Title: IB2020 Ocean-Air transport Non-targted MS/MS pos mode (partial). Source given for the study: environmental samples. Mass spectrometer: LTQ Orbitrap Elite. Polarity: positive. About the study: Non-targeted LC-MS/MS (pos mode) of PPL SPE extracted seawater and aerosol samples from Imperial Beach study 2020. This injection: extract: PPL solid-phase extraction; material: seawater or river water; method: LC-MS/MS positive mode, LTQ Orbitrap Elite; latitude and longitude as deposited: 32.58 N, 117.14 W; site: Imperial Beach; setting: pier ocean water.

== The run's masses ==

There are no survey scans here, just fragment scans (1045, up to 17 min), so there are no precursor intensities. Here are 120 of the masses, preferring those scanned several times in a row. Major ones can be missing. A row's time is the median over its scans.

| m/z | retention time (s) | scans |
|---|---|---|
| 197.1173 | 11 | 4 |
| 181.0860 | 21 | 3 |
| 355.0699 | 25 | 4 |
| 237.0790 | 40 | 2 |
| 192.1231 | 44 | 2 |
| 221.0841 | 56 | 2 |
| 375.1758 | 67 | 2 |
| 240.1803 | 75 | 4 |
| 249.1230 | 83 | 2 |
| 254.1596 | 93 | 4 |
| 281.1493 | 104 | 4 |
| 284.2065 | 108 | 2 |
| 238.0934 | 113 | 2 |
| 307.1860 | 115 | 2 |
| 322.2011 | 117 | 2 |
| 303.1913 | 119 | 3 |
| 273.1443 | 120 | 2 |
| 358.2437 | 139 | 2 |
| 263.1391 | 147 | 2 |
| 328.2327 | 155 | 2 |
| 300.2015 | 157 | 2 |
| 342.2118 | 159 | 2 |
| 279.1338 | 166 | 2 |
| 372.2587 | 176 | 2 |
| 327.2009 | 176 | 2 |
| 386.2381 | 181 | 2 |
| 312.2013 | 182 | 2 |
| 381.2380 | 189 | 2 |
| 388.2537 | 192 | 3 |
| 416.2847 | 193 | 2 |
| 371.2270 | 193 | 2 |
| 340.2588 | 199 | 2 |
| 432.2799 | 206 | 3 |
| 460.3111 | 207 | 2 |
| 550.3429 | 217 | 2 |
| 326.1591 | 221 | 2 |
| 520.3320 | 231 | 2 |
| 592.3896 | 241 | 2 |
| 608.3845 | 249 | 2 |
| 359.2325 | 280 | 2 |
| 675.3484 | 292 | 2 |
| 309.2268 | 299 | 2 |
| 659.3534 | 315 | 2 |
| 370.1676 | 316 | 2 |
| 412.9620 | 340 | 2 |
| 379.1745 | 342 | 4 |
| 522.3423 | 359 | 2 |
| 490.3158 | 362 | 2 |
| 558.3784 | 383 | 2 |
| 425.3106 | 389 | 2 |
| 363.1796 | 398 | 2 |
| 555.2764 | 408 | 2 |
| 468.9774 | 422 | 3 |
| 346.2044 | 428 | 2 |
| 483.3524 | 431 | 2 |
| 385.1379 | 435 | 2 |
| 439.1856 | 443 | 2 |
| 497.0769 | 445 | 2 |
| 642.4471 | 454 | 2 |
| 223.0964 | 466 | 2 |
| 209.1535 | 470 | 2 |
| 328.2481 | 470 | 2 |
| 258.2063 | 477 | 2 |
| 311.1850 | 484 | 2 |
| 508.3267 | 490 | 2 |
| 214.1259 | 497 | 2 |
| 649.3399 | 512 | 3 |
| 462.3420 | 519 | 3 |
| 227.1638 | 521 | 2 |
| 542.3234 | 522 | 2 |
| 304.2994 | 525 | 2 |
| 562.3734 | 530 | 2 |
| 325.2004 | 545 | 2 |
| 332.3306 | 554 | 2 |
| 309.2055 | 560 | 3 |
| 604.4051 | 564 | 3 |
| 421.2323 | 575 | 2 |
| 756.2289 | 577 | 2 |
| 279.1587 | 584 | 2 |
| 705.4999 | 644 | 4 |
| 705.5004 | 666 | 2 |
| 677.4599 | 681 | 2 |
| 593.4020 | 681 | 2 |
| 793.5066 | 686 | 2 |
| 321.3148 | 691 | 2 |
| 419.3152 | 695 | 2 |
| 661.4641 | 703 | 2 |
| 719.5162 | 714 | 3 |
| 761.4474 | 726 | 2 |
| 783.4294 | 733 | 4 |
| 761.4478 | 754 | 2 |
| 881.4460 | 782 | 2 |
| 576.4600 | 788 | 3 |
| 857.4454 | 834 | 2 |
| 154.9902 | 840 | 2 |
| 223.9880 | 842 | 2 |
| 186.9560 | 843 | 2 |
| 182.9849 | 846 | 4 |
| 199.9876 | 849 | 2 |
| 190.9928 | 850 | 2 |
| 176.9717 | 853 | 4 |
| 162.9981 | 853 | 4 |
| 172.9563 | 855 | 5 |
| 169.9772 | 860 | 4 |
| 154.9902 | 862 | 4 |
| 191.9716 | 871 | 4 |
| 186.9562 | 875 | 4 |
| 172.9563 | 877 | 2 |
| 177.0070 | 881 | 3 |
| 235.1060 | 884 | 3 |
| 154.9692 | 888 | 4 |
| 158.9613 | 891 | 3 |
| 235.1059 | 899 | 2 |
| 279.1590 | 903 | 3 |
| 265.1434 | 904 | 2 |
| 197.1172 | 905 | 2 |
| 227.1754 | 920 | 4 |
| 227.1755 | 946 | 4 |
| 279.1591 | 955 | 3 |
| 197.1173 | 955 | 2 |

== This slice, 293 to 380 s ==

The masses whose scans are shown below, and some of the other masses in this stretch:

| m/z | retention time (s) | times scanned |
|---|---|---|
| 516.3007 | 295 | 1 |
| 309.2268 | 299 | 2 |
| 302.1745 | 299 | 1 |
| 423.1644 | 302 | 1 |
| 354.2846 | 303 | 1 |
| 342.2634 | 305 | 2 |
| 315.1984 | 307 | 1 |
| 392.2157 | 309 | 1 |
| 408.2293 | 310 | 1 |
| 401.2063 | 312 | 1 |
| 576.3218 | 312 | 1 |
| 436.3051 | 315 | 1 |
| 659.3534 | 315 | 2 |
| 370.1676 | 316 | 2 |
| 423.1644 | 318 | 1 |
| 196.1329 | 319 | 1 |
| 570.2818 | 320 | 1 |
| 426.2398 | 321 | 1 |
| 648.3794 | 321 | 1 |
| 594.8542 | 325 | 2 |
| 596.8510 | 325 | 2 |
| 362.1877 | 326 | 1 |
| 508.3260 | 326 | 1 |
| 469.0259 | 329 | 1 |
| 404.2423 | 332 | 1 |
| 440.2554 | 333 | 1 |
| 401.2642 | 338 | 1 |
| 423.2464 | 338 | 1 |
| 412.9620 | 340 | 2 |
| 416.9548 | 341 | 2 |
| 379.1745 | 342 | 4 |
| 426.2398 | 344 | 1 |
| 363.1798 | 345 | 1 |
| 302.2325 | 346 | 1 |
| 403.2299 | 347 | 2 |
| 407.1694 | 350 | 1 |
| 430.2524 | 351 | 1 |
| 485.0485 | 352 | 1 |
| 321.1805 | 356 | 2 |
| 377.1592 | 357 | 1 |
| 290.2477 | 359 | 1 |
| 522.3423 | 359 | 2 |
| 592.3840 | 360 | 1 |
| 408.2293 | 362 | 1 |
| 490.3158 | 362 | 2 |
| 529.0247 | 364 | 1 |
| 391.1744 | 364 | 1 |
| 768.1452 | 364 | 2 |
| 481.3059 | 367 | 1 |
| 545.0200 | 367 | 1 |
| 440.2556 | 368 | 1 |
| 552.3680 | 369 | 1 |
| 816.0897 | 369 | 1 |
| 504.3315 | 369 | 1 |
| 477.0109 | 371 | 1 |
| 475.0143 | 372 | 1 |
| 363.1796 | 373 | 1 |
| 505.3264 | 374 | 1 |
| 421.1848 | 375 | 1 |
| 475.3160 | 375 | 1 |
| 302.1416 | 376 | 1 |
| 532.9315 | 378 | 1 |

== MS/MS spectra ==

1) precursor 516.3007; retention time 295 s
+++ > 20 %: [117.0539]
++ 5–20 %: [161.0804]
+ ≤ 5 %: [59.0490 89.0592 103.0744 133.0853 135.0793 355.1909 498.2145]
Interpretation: Ion C22H46NO12+, likely [M+NH4]+ of C22H42O12; structure open. Class: Carboxylic acids and derivatives.
Chance of each structure for C22H42O12 [M+NH4]+:
- CCOC(=O)CCOCCOCCOCCOCCOCCOCCOCCOCC(=O)OC, p=0.46
- not listed, p=0.54

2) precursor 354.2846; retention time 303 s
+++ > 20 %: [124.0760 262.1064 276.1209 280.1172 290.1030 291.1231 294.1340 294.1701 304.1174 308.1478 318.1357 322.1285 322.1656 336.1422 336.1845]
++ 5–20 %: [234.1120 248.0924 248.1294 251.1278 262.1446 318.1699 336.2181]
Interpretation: Unknown.

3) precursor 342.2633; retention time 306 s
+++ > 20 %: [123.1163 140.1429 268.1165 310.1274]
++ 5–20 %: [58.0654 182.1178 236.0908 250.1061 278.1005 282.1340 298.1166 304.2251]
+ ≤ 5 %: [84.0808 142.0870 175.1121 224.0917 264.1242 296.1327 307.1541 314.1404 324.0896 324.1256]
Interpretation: Small ions: 140.1429 C9H18N+, 123.1163 C9H15+.

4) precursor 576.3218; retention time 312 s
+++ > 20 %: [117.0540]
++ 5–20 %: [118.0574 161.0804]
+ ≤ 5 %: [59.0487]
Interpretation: Tentatively COC(=O)COCCOCCOCCOCCOCCOCCOCCOCCOCCOCC(=O)OC (C24H46O14, [M+NH4]+). Class: Carboxylic acids and derivatives.
Chance of each structure for C24H46O14 [M+NH4]+:
- COC(=O)COCCOCCOCCOCCOCCOCCOCCOCCOCCOCC(=O)OC, p=0.55
- O=C(O)CCOCCOCCOCCOCCOCCOCCOCCOCCOCCOCCC(=O)O, p=0.08
- not listed, p=0.37

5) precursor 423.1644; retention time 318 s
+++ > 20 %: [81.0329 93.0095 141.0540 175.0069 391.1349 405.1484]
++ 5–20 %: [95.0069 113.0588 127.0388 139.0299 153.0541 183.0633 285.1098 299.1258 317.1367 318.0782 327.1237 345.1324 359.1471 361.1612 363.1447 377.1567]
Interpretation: Losses from the precursor: CH2O2 to 377.1567, CH2O2 + H2O to 359.1471. Small ions: 153.0541 C8H9O3+, 141.0540 C7H9O3+, 127.0388 C6H7O3+, 113.0588 C6H9O2+, 81.0329 C5H5O+.

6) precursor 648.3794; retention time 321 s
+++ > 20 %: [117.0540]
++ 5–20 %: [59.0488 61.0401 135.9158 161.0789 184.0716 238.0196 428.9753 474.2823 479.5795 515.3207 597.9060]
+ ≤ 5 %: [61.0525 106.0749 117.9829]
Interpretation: Ion C28H58NO15+, likely [M+NH4]+ of C28H54O15; structure open. Class: Carboxylic acids and derivatives. This scan alone may not settle the call.
Chance of each structure for C28H54O15 [M+NH4]+:
- CCOC(=O)CCOCCOCCOCCOCCOCCOCCOCCOCCOCCOCCOCC(=O)OC, p=0.10
- COC(=O)CCOCCOCCOCCOCCOCCOCCOCCOCCOCCOCCOCCC(=O)OC, p=0.06
- COC(=O)COCCOCCOCCOCCOCCOCCOCCOCCOCCOCCOCCOCC1CO1 (in silico), p=0.05
- CCOC(=O)CCOCCOCCOCCOCCOCCOCCOCCOCCOCCOCCOCCC(=O)O, p=0.04
- not listed, p=0.75

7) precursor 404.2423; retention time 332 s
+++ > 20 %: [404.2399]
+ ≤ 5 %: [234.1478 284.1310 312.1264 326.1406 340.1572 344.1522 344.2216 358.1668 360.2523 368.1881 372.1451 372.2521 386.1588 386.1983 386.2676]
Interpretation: Losses from the precursor: CO2 to 360.2523. Composition C23H34NO5+; not identified further. This scan alone may not settle the call.

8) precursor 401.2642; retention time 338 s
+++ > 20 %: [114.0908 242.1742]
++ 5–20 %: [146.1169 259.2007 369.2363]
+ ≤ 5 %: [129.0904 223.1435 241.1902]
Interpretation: [M+H]+ of C20H36N2O6; a weak lead is COC(=O)CCCCCNC(=O)CCCCC(=O)NCCCCCC(=O)OC or something close to it. Class: Fatty Acyls.

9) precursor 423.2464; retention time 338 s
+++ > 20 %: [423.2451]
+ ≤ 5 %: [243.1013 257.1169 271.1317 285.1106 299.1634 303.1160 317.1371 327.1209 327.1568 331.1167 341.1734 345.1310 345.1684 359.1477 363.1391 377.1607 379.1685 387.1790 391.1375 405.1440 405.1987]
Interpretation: Appears at about the same time as scan 8, and the two masses fit one molecule, C20H36N2O6, as [M+H]+ there and [M+Na]+ here. So this ion is probably C20H36N2NaO6+.

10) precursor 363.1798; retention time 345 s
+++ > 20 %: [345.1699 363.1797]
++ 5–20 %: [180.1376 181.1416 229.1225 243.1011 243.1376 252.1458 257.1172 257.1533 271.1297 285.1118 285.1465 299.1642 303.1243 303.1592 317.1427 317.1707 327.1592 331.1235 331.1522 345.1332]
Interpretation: Losses from the precursor: CH4O to 331.1522. Fragments: 285.1465 C18H21O3+, 257.1533 C17H21O2+. Composition C20H27O6+; not identified further.

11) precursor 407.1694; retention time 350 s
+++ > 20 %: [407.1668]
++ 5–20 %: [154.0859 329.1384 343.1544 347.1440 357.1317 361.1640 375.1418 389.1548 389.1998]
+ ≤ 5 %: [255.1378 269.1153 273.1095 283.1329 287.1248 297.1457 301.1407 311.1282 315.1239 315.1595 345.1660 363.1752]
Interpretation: Losses from the precursor: CH4O to 375.1418. Composition C21H27O8+; not identified further.

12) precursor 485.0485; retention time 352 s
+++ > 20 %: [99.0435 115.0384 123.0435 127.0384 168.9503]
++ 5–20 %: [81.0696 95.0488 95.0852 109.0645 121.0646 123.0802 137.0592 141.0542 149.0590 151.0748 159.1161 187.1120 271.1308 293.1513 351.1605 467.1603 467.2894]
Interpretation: Small ions: 127.0384 C6H7O3+, 123.0435 C7H7O2+, 115.0384 C5H7O3+, 109.0645 C7H9O+, 99.0435 C5H7O2+.

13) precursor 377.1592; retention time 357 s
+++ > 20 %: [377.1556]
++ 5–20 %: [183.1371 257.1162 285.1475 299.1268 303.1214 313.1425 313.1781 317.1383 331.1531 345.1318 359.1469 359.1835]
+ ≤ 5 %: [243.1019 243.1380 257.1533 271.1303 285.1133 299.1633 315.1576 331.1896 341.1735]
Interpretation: Losses from the precursor: H2O to 359.1469, CH4O to 345.1318, CH2O2 to 331.1531, CH2O2 + H2O to 313.1425. Assigned ions: 359.1469 C20H23O6+, 183.1371 C11H19O2+. Ion C20H25O7+, likely [M+H]+ of C20H24O7; structure open.

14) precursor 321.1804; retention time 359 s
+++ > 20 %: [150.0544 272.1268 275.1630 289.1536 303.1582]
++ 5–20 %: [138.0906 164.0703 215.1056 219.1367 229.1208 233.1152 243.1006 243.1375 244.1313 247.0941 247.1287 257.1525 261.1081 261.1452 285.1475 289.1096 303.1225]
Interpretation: Losses from the precursor: CH4O to 289.1536. Tentative composition C17H25N2O4+.

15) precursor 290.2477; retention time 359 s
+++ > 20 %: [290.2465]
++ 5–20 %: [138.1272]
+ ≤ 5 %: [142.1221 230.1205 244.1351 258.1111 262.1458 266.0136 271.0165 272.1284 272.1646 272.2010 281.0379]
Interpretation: Composition C19H32NO+; not identified further. This scan alone may not settle the call.

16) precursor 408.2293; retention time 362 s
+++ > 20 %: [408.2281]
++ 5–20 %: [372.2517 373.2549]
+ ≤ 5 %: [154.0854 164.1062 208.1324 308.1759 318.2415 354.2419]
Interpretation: Losses from the precursor: HCl to 372.2517. Small ions: 164.1062 C10H14NO+, 154.0854 C8H12NO2+.

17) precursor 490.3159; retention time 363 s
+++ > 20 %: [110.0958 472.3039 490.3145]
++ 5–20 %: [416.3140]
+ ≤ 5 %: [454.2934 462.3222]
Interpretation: Composition C28H44NO6+; not identified further.
Chance of each structure for C28H43NO6 [M+H]+:
- Borrelidin, CC1CC(C)CC(C)C(O)C(C#N)=CC=CCC(C2CCCC2C(=O)O)OC(=O)CC(O)C(C)C1, p=0.14
- not listed, p=0.86

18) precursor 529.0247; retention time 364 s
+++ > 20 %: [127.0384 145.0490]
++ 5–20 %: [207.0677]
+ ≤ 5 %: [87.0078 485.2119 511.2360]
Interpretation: Small ions: 145.0490 C6H9O4+, 127.0384 C6H7O3+.

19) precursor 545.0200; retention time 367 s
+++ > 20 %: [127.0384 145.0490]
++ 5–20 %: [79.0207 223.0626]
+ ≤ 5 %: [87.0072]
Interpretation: Tentative formulas, best first: C13H22O19PS+, score 0.87. If C13H22O19PS+: fragments: 223.0626 C8H15O5S+, 145.0490 C6H9O4+, 127.0384 C6H7O3+, 79.0207 C2H7OS+.

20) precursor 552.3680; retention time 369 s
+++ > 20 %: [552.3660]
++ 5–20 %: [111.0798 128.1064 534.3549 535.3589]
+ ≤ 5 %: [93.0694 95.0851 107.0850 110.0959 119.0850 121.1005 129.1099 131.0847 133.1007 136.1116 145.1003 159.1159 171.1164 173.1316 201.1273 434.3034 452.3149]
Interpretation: Losses from the precursor: H2O to 534.3549. Small ions: 173.1316 C13H17+, 159.1159 C12H15+, 128.1064 C7H14NO+, 119.0850 C9H11+, 111.0798 C7H11O+.

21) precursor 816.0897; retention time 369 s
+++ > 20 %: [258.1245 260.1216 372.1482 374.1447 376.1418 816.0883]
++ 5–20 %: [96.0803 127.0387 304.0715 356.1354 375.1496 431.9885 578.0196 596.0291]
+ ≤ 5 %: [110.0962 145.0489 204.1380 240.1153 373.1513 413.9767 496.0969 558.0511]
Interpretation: Small ions: 127.0387 C6H7O3+, 96.0803 C6H10N+.

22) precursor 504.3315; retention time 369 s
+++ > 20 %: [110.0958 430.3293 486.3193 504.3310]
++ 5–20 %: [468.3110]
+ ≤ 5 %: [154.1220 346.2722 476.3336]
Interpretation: Peaks explained: 486.3193 C29H44NO5+, 430.3293 C27H44NO3+, 110.0958 C7H12N+. Ion C29H46NO6+, likely [M+H]+ of C29H45NO6; structure open.

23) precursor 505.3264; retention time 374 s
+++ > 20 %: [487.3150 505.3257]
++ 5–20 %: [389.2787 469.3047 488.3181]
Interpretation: Composition C28H45N2O6+; not identified further.

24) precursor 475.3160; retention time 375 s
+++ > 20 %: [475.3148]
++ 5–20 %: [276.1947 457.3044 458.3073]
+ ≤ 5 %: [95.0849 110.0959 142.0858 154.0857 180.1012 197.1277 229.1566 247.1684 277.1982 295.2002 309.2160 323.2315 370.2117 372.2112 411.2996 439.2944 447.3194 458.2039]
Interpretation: Composition C27H43N2O5+; not identified further.

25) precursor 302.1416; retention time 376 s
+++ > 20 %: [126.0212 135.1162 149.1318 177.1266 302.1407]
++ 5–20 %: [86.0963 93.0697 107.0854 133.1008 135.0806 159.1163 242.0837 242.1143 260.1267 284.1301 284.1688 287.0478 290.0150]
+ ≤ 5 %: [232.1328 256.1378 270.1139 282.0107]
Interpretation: Ion C14H24NO4S+, likely [M+H]+ of C14H23NO4S; structure open.

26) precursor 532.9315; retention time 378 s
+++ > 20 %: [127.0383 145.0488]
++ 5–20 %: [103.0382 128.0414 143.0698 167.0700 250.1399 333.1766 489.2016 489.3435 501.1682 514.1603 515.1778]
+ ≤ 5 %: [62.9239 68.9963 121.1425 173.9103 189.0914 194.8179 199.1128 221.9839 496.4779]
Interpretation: Small ions: 167.0700 C9H11O3+, 145.0488 C6H9O4+, 143.0698 C7H11O3+, 127.0383 C6H7O3+, 103.0382 C4H7O3+.

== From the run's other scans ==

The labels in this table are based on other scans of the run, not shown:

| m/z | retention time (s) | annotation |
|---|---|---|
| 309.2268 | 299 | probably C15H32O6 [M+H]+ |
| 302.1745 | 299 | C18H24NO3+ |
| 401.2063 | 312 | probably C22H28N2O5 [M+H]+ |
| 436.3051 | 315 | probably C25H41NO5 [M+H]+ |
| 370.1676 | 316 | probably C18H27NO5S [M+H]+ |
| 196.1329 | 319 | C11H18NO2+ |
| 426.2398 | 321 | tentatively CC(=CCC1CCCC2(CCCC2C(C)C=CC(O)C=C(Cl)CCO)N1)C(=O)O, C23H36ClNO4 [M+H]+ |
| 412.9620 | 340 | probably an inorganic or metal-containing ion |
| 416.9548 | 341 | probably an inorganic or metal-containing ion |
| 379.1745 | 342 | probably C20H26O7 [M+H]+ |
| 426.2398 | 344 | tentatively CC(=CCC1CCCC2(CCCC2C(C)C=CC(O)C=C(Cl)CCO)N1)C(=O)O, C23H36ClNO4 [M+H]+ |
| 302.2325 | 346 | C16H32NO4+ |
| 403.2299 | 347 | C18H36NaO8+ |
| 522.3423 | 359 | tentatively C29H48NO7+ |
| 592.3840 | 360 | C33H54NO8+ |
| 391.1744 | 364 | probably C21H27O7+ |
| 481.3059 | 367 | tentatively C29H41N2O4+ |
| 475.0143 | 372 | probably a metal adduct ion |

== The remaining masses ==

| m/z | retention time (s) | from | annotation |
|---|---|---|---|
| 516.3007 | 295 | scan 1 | probably C22H42O12 [M+NH4]+ |
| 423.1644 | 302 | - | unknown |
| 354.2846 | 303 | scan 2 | unknown |
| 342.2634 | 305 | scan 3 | unknown |
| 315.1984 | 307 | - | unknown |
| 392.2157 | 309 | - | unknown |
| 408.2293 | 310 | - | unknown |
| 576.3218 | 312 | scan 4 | tentatively COC(=O)COCCOCCOCCOCCOCCOCCOCCOCCOCCOCC(=O)OC, C24H46O14 [M+NH4]+, usually a lab contaminant |
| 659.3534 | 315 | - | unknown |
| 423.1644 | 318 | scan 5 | unknown |
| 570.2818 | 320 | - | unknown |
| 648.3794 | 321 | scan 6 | probably C28H54O15 [M+NH4]+ |
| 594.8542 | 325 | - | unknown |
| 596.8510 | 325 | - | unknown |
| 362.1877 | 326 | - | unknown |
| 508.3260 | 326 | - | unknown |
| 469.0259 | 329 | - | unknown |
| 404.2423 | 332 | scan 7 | probably C23H34NO5+ |
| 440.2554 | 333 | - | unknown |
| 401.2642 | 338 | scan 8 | tentatively COC(=O)CCCCCNC(=O)CCCCC(=O)NCCCCCC(=O)OC or an isomer, C20H36N2O6 [M+H]+, usually a lab contaminant |
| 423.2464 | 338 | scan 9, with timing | probably [M+Na]+ of the molecule that gives 401.2642 (tentatively COC(=O)CCCCCNC(=O)CCCCC(=O)NCCCCCC(=O)OC or an isomer), usually a lab contaminant |
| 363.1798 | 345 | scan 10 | probably C20H27O6+ |
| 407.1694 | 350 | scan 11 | probably C21H27O8+ |
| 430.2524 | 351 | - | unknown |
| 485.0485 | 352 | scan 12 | unknown |
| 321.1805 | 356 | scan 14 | tentatively C17H25N2O4+ |
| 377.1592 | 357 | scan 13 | probably C20H24O7 [M+H]+ |
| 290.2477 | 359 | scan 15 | probably C19H32NO+ |
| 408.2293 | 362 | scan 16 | unknown |
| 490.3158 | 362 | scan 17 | C28H44NO6+ |
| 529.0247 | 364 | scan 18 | unknown |
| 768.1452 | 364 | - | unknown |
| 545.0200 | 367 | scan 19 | unknown |
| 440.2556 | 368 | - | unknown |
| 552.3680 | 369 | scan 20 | unknown |
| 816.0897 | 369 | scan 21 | unknown |
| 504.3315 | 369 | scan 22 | probably C29H45NO6 [M+H]+ |
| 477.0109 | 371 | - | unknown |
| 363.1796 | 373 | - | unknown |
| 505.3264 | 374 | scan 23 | C28H45N2O6+ |
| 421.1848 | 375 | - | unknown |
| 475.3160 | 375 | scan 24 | C27H43N2O5+ |
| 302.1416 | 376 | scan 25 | probably C14H23NO4S [M+H]+ |
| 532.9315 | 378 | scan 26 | unknown |

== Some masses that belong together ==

- At 338 s, 2 masses probably come from one molecule, tentatively COC(=O)CCCCCNC(=O)CCCCC(=O)NCCCCCC(=O)OC or an isomer (C20H36N2O6), usually a lab contaminant: 401.2642 [M+H]+ and 423.2464 [M+Na]+.